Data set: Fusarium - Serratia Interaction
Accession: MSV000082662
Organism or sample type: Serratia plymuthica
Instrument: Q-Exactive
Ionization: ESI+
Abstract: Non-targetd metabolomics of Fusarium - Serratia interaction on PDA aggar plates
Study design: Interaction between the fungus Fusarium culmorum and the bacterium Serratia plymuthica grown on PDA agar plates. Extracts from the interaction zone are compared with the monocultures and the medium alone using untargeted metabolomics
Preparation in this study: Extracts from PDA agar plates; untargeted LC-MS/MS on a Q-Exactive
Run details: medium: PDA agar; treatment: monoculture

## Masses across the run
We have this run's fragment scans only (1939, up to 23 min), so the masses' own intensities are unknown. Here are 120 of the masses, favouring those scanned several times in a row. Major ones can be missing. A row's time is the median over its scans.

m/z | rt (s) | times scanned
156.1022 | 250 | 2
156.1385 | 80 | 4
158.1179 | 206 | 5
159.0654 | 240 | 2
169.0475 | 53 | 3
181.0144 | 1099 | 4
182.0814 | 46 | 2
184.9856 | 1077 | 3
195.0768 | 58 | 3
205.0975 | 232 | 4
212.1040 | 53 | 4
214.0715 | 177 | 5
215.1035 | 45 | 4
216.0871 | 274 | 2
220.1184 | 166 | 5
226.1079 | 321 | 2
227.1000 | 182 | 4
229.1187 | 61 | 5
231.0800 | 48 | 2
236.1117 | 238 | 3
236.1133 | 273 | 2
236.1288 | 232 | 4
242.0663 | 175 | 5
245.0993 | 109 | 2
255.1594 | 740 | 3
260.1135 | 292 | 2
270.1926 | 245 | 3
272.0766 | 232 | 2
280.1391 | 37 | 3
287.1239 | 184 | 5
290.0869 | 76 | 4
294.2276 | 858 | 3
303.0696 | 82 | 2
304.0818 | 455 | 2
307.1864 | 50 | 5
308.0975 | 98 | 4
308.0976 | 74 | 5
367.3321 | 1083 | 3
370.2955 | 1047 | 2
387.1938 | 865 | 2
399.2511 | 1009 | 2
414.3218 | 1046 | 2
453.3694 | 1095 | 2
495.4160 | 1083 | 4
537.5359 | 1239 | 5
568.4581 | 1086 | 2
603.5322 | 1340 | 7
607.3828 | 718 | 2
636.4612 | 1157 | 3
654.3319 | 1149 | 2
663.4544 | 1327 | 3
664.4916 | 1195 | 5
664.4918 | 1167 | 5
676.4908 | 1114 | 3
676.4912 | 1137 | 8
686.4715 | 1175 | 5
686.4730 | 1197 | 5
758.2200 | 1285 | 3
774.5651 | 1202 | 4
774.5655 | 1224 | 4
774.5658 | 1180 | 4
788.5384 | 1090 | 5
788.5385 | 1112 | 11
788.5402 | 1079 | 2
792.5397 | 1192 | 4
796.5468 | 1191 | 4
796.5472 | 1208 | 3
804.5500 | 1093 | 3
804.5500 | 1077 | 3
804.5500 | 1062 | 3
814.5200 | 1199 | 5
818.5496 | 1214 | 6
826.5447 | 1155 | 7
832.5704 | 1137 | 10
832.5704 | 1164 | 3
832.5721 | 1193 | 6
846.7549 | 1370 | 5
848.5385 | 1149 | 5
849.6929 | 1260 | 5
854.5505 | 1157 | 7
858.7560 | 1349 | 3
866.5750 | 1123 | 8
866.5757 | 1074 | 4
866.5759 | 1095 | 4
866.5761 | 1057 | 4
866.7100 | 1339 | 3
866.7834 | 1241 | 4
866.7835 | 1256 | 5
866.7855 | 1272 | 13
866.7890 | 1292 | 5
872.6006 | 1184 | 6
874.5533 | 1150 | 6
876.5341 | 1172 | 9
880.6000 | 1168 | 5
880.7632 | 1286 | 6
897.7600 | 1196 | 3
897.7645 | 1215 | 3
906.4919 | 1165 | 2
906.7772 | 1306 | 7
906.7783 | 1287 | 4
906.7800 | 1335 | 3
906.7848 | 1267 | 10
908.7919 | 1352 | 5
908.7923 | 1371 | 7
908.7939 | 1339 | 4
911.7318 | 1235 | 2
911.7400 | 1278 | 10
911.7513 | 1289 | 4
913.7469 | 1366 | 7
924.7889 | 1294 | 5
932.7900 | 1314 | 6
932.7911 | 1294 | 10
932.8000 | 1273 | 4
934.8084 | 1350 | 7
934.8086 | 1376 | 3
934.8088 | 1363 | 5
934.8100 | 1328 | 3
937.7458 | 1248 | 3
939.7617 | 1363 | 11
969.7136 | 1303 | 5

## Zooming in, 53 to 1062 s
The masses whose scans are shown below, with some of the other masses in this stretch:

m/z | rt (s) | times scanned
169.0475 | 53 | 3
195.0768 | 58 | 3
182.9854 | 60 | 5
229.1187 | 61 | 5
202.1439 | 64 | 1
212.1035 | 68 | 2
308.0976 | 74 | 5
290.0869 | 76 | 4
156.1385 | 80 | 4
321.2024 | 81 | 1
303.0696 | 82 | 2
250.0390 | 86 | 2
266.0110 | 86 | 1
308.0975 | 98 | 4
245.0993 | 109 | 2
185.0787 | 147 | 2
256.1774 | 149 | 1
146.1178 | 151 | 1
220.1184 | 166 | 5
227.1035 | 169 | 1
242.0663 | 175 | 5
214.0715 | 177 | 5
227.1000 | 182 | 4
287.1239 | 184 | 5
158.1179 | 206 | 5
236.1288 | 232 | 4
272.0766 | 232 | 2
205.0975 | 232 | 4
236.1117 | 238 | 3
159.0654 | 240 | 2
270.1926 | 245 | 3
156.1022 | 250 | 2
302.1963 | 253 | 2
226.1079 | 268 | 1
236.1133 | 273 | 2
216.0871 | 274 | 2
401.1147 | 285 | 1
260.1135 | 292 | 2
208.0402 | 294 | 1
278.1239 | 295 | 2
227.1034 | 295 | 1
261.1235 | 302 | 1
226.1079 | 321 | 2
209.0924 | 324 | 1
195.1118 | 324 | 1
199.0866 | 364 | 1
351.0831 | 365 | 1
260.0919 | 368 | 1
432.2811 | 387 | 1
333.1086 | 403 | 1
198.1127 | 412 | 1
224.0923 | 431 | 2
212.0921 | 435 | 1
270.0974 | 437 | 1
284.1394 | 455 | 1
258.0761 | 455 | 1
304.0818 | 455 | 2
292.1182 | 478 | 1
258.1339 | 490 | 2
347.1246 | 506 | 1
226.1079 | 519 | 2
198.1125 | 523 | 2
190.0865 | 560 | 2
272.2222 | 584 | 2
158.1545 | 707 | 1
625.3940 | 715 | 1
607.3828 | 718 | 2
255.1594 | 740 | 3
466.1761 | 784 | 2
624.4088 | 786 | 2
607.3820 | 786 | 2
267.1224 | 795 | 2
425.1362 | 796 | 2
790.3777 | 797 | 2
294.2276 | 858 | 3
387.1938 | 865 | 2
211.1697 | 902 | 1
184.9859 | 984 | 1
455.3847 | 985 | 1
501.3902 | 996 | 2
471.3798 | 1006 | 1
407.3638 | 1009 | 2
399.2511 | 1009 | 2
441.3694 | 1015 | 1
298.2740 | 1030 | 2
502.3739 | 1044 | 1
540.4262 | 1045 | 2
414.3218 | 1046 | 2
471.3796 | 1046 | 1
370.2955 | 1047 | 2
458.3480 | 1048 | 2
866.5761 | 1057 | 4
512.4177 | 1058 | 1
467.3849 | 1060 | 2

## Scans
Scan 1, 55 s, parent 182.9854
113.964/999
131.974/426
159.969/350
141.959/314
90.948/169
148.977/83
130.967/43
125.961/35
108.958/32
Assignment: Likely inorganic or metal-containing ion.

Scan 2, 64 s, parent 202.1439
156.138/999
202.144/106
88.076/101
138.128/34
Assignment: Ion C10H20NO3+, likely [M+H]+ of C10H19NO3; structure open. Likely class: Carboxylic acids and derivatives.
Annotated peaks:
  88.076: C4H10NO+ loss of C6H10O2
  156.138: C9H18NO+ loss of CH2O2
  202.144: precursor
Structure candidates for C10H19NO3 [M+H]+, most likely first:
  8% CC(=O)C(C)NC(CC(C)C)C(=O)O (in silico)
  7% CCC(C)C(NC(C)C(C)=O)C(=O)O (in silico)
  85% not listed

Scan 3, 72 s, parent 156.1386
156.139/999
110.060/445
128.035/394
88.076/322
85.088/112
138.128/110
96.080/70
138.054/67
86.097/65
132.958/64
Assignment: Ion C9H18NO+, likely [M+H]+ of C9H17NO; structure open.

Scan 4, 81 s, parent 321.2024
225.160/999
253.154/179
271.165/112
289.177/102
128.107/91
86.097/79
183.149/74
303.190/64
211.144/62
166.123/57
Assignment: Ion C14H29N2O6+, likely [M+H]+ of C14H28N2O6; structure open. Likely class: Organooxygen compounds.
Annotated peaks:
  86.097: C5H12N+
  128.107: C7H14NO+ loss of C7H15NO5
  166.123: C10H16NO+
  183.149: C10H19N2O+ loss of C4H10O5
  211.144: C11H19N2O2+
  225.160: C12H21N2O2+
  253.154: C13H21N2O3+
  271.165: C13H23N2O4+
  289.177: C13H25N2O5+ loss of CH4O
  303.190: C14H27N2O5+ loss of H2O

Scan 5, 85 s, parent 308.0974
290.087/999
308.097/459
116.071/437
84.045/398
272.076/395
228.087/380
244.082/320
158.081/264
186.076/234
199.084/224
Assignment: The ion is C11H18NO9+.
Annotated peaks:
  84.045: C4H6NO+
  116.071: C5H10NO2+ loss of C6H8O7
  158.081: C7H12NO3+ loss of C4H6O6
  186.076: C8H12NO4+ loss of C3H6O5
  199.084: C9H13NO4+•
  228.087: C10H14NO5+ loss of CH4O4
  244.082: C10H14NO6+ loss of CH2O2 + H2O
  272.076: C11H14NO7+ loss of 2 H2O
  290.087: C11H16NO8+ loss of H2O
  308.097: precursor

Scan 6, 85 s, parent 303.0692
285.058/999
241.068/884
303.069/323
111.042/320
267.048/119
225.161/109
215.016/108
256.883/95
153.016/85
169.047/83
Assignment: Ion C10H16NaO9+, likely [M+Na]+ of C10H16O9; structure open.
Annotated peaks:
  111.042: C4H8NaO2+ loss of C6H8O7
  153.016: C5H6NaO4+ loss of C5H10O5
  169.047: C6H10NaO4+ loss of C4H6O5
  215.016: C6H8NaO7+ loss of C4H8O2
  241.068: C9H14NaO6+ loss of CH2O3
  285.058: C10H14NaO8+ loss of H2O
  303.069: precursor

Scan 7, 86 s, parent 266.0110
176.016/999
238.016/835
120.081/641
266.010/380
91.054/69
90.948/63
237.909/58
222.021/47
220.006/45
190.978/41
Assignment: Reads as iron adduct ion (FeC10H12NO4+).

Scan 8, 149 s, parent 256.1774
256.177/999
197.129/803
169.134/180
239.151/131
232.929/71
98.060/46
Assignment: Ion C11H22N5O2+, likely [M+H]+ of C11H21N5O2; structure open. Likely class: Carboxylic acids and derivatives.
Annotated peaks:
  98.060: C5H8NO+ loss of C6H14N4O
  169.134: C9H17N2O+ loss of C2H5N3O
  197.129: C10H17N2O2+ loss of CH5N3
  239.151: C11H19N4O2+ loss of NH3
  256.177: precursor
Structure candidates for C11H21N5O2 [M+H]+, most likely first:
  15% CC(C)C1NC(=O)C(CCCNC(=N)N)NC1=O (in silico)
  3% CC1CC(C(N)=O)NC(=O)C1CCCN=C(N)N
  3% CC1CC(NC(=O)CCCCN=C(N)N)C(=O)N1
  79% not listed

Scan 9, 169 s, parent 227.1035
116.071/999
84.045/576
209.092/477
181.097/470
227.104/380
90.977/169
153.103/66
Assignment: Ion C10H15N2O4+, likely [M+H]+ of C10H14N2O4; structure open. Likely class: Carboxylic acids and derivatives.
Annotated peaks:
  84.045: C4H6NO+ loss of C6H9NO3
  116.071: C5H10NO2+ loss of C5H5NO2
  153.103: C8H13N2O+ loss of C2H2O3
  181.097: C9H13N2O2+ loss of CH2O2
  209.092: C10H13N2O3+ loss of H2O
  227.104: precursor
Structure candidates for C10H14N2O4 [M+H]+, most likely first:
  45% PyroGlu-Pro, O=C1CCC(C(=O)N2CCCC2C(=O)O)N1
  5% CC1=NC(C(=O)N2CCCC2C(=O)O)CO1
  3% Cyclo(Pro-Glu), O=C(O)CCC1NC(=O)C2CCCN2C1=O
  47% not listed

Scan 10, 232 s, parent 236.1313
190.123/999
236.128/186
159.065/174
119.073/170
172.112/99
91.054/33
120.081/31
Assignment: Ion C13H18NO3+, likely [M+H]+ of C13H17NO3; structure open.
Annotated peaks:
  119.073: C8H9N+•
  172.112: C12H14N+ loss of CH2O2 + H2O
  190.123: C12H16NO+ loss of CH2O2
  236.128: precursor
Structure candidates for C13H17NO3 [M+H]+, most likely first:
  11% CCc1ccccc1OC(=O)C1CC(O)CN1
  89% not listed

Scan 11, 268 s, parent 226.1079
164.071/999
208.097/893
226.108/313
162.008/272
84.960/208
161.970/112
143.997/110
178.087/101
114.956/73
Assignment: Precursor loses H2O to 208.097. Ranked ion formulas (unconfirmed): C11H16NO4+ 0.91. Top candidate: [M+H]+ of C11H15NO4. Assuming C11H16NO4+: fragments: 208.097 C11H14NO3+, 178.087 C10H12NO2+, 164.071 C9H10NO2+. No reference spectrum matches.

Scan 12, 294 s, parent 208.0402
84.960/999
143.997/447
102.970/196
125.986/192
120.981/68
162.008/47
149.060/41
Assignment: Reads as calcium adduct ion (CaC7H10N3O2+).

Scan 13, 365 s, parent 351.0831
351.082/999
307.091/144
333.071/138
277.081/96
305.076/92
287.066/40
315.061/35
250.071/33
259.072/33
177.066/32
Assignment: Level 4: C15H14N2O8 | [M+H]+.
Annotated peaks:
  177.066: C9H9N2O2+ loss of C6H6O6
  250.071: C12H12NO5+ loss of C3H3NO3
  259.072: C13H11N2O4+ loss of C2H4O4
  277.081: C13H13N2O5+ loss of C2H2O3
  287.066: C14H11N2O5+ loss of CH2O2 + H2O
  305.076: C14H13N2O6+ loss of CH2O2
  307.091: C14H15N2O6+ loss of CO2
  315.061: C15H11N2O6+ loss of 2 H2O
  333.071: C15H13N2O7+ loss of H2O
  351.082: precursor

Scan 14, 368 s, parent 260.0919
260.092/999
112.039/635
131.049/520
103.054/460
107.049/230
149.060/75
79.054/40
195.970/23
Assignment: The ion is C14H14NO4+.
Annotated peaks:
  79.054: C6H7+ loss of C8H7NO4
  103.054: C8H7+ loss of C6H7NO4
  107.049: C7H7O+ loss of C7H7NO3
  112.039: C5H6NO2+ loss of C9H8O2
  131.049: C9H7O+ loss of C5H7NO3
  149.060: C9H9O2+ loss of C5H5NO2
  260.092: precursor

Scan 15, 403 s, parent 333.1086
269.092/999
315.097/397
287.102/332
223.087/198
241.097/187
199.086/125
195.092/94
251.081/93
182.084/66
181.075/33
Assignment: Ion C16H17N2O6+, likely [M+H]+ of C16H16N2O6; structure open.
Annotated peaks:
  195.092: C13H11N2+ loss of C3H6O6
  199.086: C12H11N2O+ loss of C4H6O5
  223.087: C14H11N2O+ loss of C2H6O5
  241.097: C14H13N2O2+ loss of C2H4O4
  251.081: C15H11N2O2+
  269.092: C15H13N2O3+ loss of CH2O2 + H2O
  287.102: C15H15N2O4+ loss of CH2O2
  315.097: C16H15N2O5+ loss of H2O
Structure candidates for C16H16N2O6 [M+H]+, most likely first:
  23% O=C(O)CCC1(C(=O)O)NC(C(=O)O)Cc2c1[nH]c1ccccc21
  17% Nc1ccc(-c2ccc(N)c(OCC(=O)O)c2)cc1OCC(=O)O
  10% Nc1ccc(-c2ccc(N)c(C(O)C(=O)O)c2)cc1C(O)C(=O)O
  50% not listed

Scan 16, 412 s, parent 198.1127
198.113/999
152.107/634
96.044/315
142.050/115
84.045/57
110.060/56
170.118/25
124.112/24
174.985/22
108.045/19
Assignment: [M+H]+ of C10H15NO3; a weak lead is 2-(furan-2-ylamino)-4-methylpentanoic acid, CC(C)CC(Nc1ccco1)C(=O)O or something close to it. Likely class: Carboxylic acids and derivatives.
Annotated peaks:
  84.045: C4H6NO+ loss of C6H10O2
  96.044: C5H6NO+ loss of C5H10O2
  110.060: C6H8NO+ loss of C4H8O2
  142.050: C6H8NO3+ loss of C4H8
  152.107: C9H14NO+ loss of CH2O2
  198.113: precursor
Structure candidates for C10H15NO3 [M+H]+, most likely first:
  19% 2-(furan-2-ylamino)-4-methylpentanoic acid, CC(C)CC(Nc1ccco1)C(=O)O
  81% not listed

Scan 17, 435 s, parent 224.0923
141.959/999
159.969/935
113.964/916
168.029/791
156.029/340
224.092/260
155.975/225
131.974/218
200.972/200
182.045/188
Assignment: The ion is C11H14NO4+. This scan alone may not settle the call. Some main peaks are unassigned, so the spectrum may be mixed.

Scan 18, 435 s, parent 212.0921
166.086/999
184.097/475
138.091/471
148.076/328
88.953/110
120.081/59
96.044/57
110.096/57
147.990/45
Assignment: The ion is C10H14NO4+. Likely class: Carboxylic acids and derivatives.
Annotated peaks:
  96.044: C5H6NO+ loss of C5H8O3
  110.096: C7H12N+ loss of C3H2O4
  120.081: C8H10N+ loss of C2H4O4
  138.091: C8H12NO+ loss of C2H2O3
  148.076: C9H10NO+ loss of CH2O2 + H2O
  166.086: C9H12NO2+ loss of CH2O2
  184.097: C9H14NO3+ loss of CO

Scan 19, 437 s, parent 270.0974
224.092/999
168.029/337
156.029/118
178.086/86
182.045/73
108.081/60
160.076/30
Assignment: Ion C12H16NO6+, likely [M+H]+ of C12H15NO6; structure open. Likely class: Carboxylic acids and derivatives.
Annotated peaks:
  108.081: C7H10N+ loss of C5H6O6
  156.029: C6H6NO4+ loss of C6H10O2
  168.029: C7H6NO4+ loss of C5H10O2
  178.086: C10H12NO2+ loss of C2H4O4
  182.045: C8H8NO4+ loss of C4H8O2
  224.092: C11H14NO4+ loss of CH2O2
Structure candidates for C12H15NO6 [M+H]+, most likely first:
  9% CC(C)CC(NC(=O)c1ccc(C(=O)O)o1)C(=O)O (in silico)
  7% CC(C)CC(C(=O)O)N1C(=O)C=C(C(=O)O)CC1=O
  7% CC(C)CC(NC(=O)c1cc(=O)c(O)co1)C(=O)O (in silico)
  77% not listed

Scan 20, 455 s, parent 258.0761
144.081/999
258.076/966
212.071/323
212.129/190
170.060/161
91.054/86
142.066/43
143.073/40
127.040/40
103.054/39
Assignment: The ion is C14H12NO4+.
Annotated peaks:
  91.054: C7H7+ loss of C7H5NO4
  127.040: C6H7O3+ loss of C8H5NO
  142.066: C10H8N+ loss of C4H4O4
  144.081: C10H10N+ loss of C4H2O4
  170.060: C11H8NO+ loss of C3H4O3
  212.071: C13H10NO2+ loss of CH2O2
  258.076: precursor

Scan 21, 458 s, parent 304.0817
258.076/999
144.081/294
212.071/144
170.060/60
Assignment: Ion C15H14NO6+, likely [M+H]+ of C15H13NO6; structure open.
Annotated peaks:
  144.081: C10H10N+ loss of C5H4O6
  170.060: C11H8NO+ loss of C4H6O5
  212.071: C13H10NO2+ loss of C2H4O4
  258.076: C14H12NO4+ loss of CH2O2

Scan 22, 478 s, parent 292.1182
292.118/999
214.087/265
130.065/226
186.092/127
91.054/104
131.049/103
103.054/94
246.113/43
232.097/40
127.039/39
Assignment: The ion is C15H18NO5+. Likely class: Carboxylic acids and derivatives.
Annotated peaks:
  91.054: C7H7+
  103.054: C8H7+ loss of C7H11NO5
  127.039: C6H7O3+ loss of C9H11NO2
  130.065: C9H8N+ loss of C6H10O5
  131.049: C9H7O+ loss of C6H11NO4
  186.092: C12H12NO+ loss of C3H6O4
  214.087: C13H12NO2+ loss of C2H6O3
  232.097: C13H14NO3+ loss of C2H4O2
  246.113: C14H16NO3+ loss of CH2O2
  292.118: precursor

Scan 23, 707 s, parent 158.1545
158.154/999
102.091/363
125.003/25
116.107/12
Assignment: Ion C9H20NO+, likely [M+H]+ of C9H19NO; structure open.
Annotated peaks:
  102.091: C5H12NO+ loss of C4H8
  158.154: precursor

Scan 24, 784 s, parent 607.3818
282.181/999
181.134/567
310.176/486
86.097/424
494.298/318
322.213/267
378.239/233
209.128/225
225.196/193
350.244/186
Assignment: [M+H]+ of C30H50N6O7; a weak lead is fusahexin, CC(C)CC1NC(=O)C(C)NC(=O)C(CC(C)C)NC(=O)C(CC(C)C)NC(=O)C2CCC3OC(C)C(NC1=O)C(=O)N32 or something close to it. Likely class: Carboxylic acids and derivatives.
Annotated peaks:
  86.097: C5H12N+
  181.134: C10H17N2O+
  209.128: C11H17N2O2+
  225.196: C13H25N2O+
  282.181: C14H24N3O3+
  310.176: C15H24N3O4+
  322.213: C17H28N3O3+
  350.244: C19H32N3O3+
  378.239: C20H32N3O4+
  494.298: C24H40N5O6+ loss of C6H11NO
Structure candidates for C30H50N6O7 [M+H]+, most likely first:
  39% fusahexin, CC(C)CC1NC(=O)C(C)NC(=O)C(CC(C)C)NC(=O)C(CC(C)C)NC(=O)C2CCC3OC(C)C(NC1=O)C(=O)N32
  61% not listed

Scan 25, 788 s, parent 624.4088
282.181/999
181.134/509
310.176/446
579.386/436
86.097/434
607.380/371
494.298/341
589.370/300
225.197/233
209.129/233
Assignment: Appears at about the same time as scan 24, and the two masses fit one molecule, C30H50N6O7, as [M+H]+ there and [M+NH4]+ here. That would make the ion C30H54N7O7+.
Annotated peaks:
  86.097: C5H12N+
  181.134: C10H17N2O+
  209.129: C11H17N2O2+
  225.197: C13H25N2O+
  282.181: C14H24N3O3+
  310.176: C15H24N3O4+
  494.298: C24H40N5O6+ loss of C6H14N2O
  579.386: C29H51N6O6+ loss of CH3NO
  589.370: C30H49N6O6+ loss of H2O + NH3
  607.380: C30H51N6O7+ loss of NH3
Structure candidates for C30H50N6O7 [M+NH4]+, most likely first:
  23% fusahexin, CC(C)CC1NC(=O)C(C)NC(=O)C(CC(C)C)NC(=O)C(CC(C)C)NC(=O)C2CCC3OC(C)C(NC1=O)C(=O)N32
  77% not listed

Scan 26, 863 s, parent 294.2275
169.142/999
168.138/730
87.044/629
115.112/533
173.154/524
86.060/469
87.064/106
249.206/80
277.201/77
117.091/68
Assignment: The ion is C14H32NO5+. This scan alone may not settle the call.
Annotated peaks:
  87.044: C4H7O2+
  115.112: C7H15O+ loss of C7H17NO4
  117.091: C6H13O2+ loss of C8H19NO3
  173.154: C10H21O2+ loss of C4H11NO3
  249.206: C13H29O4+ loss of CH3NO
  277.201: C14H29O5+ loss of NH3

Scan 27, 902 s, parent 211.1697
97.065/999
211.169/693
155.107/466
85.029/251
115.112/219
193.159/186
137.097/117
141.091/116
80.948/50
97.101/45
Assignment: The ion is C13H23O2+.
Annotated peaks:
  85.029: C4H5O2+ loss of C9H18
  97.065: C6H9O+ loss of C7H14O
  97.101: C7H13+ loss of C6H10O2
  115.112: C7H15O+ loss of C6H8O
  137.097: C9H13O+ loss of C4H10O
  141.091: C8H13O2+ loss of C5H10
  155.107: C9H15O2+ loss of C4H8
  193.159: C13H21O+ loss of H2O
  211.169: precursor

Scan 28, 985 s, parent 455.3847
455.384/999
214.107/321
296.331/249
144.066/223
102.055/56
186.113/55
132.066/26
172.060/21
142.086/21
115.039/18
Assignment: Tentative composition C26H51N2O4+.
Annotated peaks:
  102.055: C4H8NO2+
  115.039: C5H7O3+
  132.066: C5H10NO3+
  142.086: C7H12NO2+
  144.066: C6H10NO3+
  172.060: C7H10NO4+
  186.113: C9H16NO3+
  214.107: C10H16NO4+
  296.331: C20H42N+ loss of C6H9NO4
  455.384: precursor

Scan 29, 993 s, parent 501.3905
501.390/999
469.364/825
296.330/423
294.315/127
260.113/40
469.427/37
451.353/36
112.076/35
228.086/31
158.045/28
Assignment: Ion C27H53N2O6+, likely [M+H]+ of C27H52N2O6; structure open.
Annotated peaks:
  112.076: C6H10NO+
  260.113: C11H18NO6+
  294.315: C20H40N+
  296.330: C20H42N+
  451.353: C26H47N2O4+
  469.364: C26H49N2O5+ loss of CH4O
  501.390: precursor

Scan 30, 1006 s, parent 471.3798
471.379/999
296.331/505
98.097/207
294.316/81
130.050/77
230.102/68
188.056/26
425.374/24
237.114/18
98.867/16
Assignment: Ion C26H51N2O5+, likely [M+H]+ of C26H50N2O5; structure open. Likely class: Carboxylic acids and derivatives.
Annotated peaks:
  98.097: C6H12N+
  130.050: C5H8NO3+
  188.056: C7H10NO5+
  230.102: C10H16NO5+
  294.316: C20H40N+ loss of C6H11NO5
  296.331: C20H42N+ loss of C6H9NO5
  425.374: C25H49N2O3+ loss of CH2O2
  471.379: precursor

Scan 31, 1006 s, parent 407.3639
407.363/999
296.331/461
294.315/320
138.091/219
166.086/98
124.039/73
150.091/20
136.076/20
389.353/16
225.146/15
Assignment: Ion C25H47N2O2+, likely [M+H]+ of C25H46N2O2; structure open.
Annotated peaks:
  124.039: C6H6NO2+
  136.076: C8H10NO+
  138.091: C8H12NO+
  150.091: C9H12NO+
  166.086: C9H12NO2+
  294.315: C20H40N+ loss of C5H7NO2
  296.331: C20H42N+ loss of C5H5NO2
  407.363: precursor
Structure candidates for C25H46N2O2 [M+H]+, most likely first:
  13% CCCCCCCCCCCCCCCCNCCCCNc1c(C)c(=O)c1=O (in silico)
  87% not listed

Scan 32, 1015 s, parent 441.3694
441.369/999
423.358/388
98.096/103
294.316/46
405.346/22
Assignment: Ion C25H49N2O4+, likely [M+H]+ of C25H48N2O4; structure open.
Annotated peaks:
  98.096: C6H12N+
  294.316: C20H40N+ loss of C5H9NO4
  423.358: C25H47N2O3+ loss of H2O
  441.369: precursor
Structure candidates for C25H48N2O4 [M+H]+, most likely first:
  12% CCCCCCC(O)CC=CCCCCCCCC(=O)NCCC[N+](C)(C)CC(=O)[O-]
  11% CCNC1CCC(CCCCCCCCCC2CCC(O)C(C)N2)CC1(O)CC(=O)O (in silico)
  77% not listed

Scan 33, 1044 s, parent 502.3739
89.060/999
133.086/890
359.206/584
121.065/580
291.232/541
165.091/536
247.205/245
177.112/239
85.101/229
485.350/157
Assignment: The ion is C27H52NO7+. Likely class: Benzene and substituted derivatives.
Annotated peaks:
  85.101: C6H13+
  121.065: C8H9O+
  165.091: C10H13O2+
  247.205: C17H27O+
  359.206: C18H31O7+ loss of C9H21N
  485.350: C27H49O7+ loss of NH3

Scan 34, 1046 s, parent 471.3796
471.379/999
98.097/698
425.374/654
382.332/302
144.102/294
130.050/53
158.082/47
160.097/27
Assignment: Ion C26H51N2O5+, likely [M+H]+ of C26H50N2O5; structure open.
Annotated peaks:
  98.097: C6H12N+
  130.050: C5H8NO3+
  144.102: C7H14NO2+
  158.082: C7H12NO3+
  382.332: C23H44NO3+ loss of C3H7NO2
  425.374: C25H49N2O3+ loss of CH2O2
  471.379: precursor

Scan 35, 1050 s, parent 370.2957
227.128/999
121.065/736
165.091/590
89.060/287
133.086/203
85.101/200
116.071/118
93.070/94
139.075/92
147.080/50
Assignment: The ion is C21H40NO4+. Likely class: Phenol ethers.
Annotated peaks:
  85.101: C6H13+
  93.070: C7H9+
  121.065: C8H9O+
  139.075: C8H11O2+
  147.080: C10H11O+
  165.091: C10H13O2+
  227.128: C12H19O4+ loss of C9H21N

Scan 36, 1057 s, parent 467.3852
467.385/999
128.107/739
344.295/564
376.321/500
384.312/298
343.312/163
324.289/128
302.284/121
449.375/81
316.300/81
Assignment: The ion is C27H51N2O4+.
Annotated peaks:
  128.107: C7H14NO+
  302.284: C21H36N+ loss of C6H15NO4
  316.300: C22H38N+ loss of C5H13NO4
  324.289: C20H38NO2+ loss of C7H13NO2
  376.321: C24H42NO2+ loss of C3H9NO2
  384.312: C22H42NO4+ loss of C5H9N
  449.375: C27H49N2O3+ loss of H2O
  467.385: precursor

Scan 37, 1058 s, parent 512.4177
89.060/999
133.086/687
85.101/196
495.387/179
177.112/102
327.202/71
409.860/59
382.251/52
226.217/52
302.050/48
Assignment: Ion C26H58NO8+, likely [M+NH4]+ of C26H54O8; structure open. Likely class: Organooxygen compounds.
Annotated peaks:
  85.101: C6H13+
  89.060: C4H9O2+
  133.086: C6H13O3+
  177.112: C8H17O4+
  226.217: C14H28NO+
  327.202: C14H31O8+ loss of C12H27N
Structure candidates for C26H54O8 [M+NH4]+, most likely first:
  61% Dodecylheptaglycol, CCCCCCCCCCCCOCCOCCOCCOCCOCCOCCOCCO
  39% not listed

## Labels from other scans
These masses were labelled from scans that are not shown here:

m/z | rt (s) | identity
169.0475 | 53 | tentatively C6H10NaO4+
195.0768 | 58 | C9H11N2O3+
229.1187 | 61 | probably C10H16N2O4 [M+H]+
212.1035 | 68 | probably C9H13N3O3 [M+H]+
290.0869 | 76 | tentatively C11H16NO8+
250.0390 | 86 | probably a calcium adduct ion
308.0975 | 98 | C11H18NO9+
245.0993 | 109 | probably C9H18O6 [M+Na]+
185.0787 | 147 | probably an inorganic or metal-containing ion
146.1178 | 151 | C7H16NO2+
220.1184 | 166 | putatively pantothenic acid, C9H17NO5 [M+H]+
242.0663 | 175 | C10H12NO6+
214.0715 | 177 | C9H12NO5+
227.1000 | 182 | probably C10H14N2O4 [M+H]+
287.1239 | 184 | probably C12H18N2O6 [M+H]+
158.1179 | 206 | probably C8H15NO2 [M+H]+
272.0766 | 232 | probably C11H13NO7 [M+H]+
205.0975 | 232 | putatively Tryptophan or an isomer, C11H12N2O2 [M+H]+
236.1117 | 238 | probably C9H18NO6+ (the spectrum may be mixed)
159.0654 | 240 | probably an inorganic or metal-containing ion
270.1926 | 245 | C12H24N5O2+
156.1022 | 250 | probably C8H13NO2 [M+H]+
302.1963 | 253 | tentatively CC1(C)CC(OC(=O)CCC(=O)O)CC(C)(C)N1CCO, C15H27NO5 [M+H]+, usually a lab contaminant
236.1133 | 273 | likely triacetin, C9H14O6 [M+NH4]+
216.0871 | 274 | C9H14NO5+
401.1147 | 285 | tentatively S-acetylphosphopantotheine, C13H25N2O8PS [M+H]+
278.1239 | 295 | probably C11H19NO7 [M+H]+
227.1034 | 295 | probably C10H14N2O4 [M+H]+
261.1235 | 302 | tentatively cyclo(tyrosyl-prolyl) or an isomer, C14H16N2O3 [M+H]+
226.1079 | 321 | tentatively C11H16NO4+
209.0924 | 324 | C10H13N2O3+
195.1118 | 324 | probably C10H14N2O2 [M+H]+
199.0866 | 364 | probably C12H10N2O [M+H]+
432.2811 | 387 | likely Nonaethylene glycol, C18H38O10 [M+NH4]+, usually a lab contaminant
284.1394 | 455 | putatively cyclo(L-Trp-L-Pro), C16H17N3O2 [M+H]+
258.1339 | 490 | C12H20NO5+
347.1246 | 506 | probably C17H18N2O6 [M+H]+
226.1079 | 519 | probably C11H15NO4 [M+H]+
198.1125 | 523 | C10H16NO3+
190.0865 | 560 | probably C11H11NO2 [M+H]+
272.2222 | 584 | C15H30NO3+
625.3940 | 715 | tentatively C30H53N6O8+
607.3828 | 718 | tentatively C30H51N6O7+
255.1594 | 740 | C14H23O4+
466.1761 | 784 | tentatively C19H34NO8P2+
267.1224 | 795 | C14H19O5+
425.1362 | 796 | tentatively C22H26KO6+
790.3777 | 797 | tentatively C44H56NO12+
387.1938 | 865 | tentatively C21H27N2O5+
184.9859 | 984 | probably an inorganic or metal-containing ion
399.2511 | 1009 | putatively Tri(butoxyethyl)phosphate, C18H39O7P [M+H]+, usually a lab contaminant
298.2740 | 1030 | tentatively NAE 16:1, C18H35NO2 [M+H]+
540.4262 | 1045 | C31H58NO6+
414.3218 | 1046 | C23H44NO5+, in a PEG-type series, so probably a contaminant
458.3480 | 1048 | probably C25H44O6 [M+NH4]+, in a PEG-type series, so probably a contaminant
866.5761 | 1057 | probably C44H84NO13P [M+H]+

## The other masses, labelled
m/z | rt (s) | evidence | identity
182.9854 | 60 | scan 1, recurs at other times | probably an inorganic or metal-containing ion (perhaps background, or a peak's tail)
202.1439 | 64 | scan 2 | probably C10H19NO3 [M+H]+
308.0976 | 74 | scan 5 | C11H18NO9+
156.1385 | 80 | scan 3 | probably C9H17NO [M+H]+
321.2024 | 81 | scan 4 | probably C14H28N2O6 [M+H]+
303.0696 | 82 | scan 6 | probably C10H16O9 [M+Na]+
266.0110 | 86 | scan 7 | probably an iron adduct ion
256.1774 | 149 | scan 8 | probably C11H21N5O2 [M+H]+
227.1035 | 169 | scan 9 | probably C10H14N2O4 [M+H]+
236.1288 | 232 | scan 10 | probably C13H17NO3 [M+H]+
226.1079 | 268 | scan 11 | unlabelled
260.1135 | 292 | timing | probably [M+H-H2O]+ of the molecule that gives 278.1239 (C11H19NO7)
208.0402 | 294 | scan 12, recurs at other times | probably a calcium adduct ion (perhaps background, or a peak's tail)
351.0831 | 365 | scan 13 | probably C15H14N2O8 [M+H]+
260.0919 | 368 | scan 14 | C14H14NO4+
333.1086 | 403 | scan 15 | probably C16H16N2O6 [M+H]+
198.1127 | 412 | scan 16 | tentatively 2-(furan-2-ylamino)-4-methylpentanoic acid or an isomer, C10H15NO3 [M+H]+
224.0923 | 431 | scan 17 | probably C11H14NO4+ (the spectrum may be mixed)
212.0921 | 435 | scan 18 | C10H14NO4+
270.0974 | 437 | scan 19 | probably C12H15NO6 [M+H]+
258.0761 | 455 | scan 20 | C14H12NO4+
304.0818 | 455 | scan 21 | probably C15H13NO6 [M+H]+
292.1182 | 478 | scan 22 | C15H18NO5+
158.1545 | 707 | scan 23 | probably C9H19NO [M+H]+
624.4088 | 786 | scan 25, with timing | probably [M+NH4]+ of the molecule that gives 607.3820 (tentatively fusahexin or an isomer)
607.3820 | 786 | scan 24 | tentatively fusahexin or an isomer, C30H50N6O7 [M+H]+
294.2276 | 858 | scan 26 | probably C14H32NO5+
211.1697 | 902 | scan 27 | C13H23O2+
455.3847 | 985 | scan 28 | tentatively C26H51N2O4+
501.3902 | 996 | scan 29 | probably C27H52N2O6 [M+H]+
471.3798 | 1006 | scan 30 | probably C26H50N2O5 [M+H]+
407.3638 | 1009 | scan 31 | probably C25H46N2O2 [M+H]+
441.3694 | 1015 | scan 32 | probably C25H48N2O4 [M+H]+
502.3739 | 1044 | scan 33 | C27H52NO7+, in a PEG-type series, so probably a contaminant
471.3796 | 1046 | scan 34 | probably C26H50N2O5 [M+H]+
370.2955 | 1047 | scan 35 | C21H40NO4+, in a PEG-type series, so probably a contaminant
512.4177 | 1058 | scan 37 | probably C26H54O8 [M+NH4]+
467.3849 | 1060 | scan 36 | C27H51N2O4+

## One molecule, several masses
- At 295 s, 2 masses probably come from one molecule, C11H19NO7: 278.1239 [M+H]+ and 260.1135 [M+H-H2O]+.
- At 786 s, 2 masses probably come from one molecule, tentatively fusahexin or an isomer (C30H50N6O7): 607.3820 [M+H]+ and 624.4088 [M+NH4]+.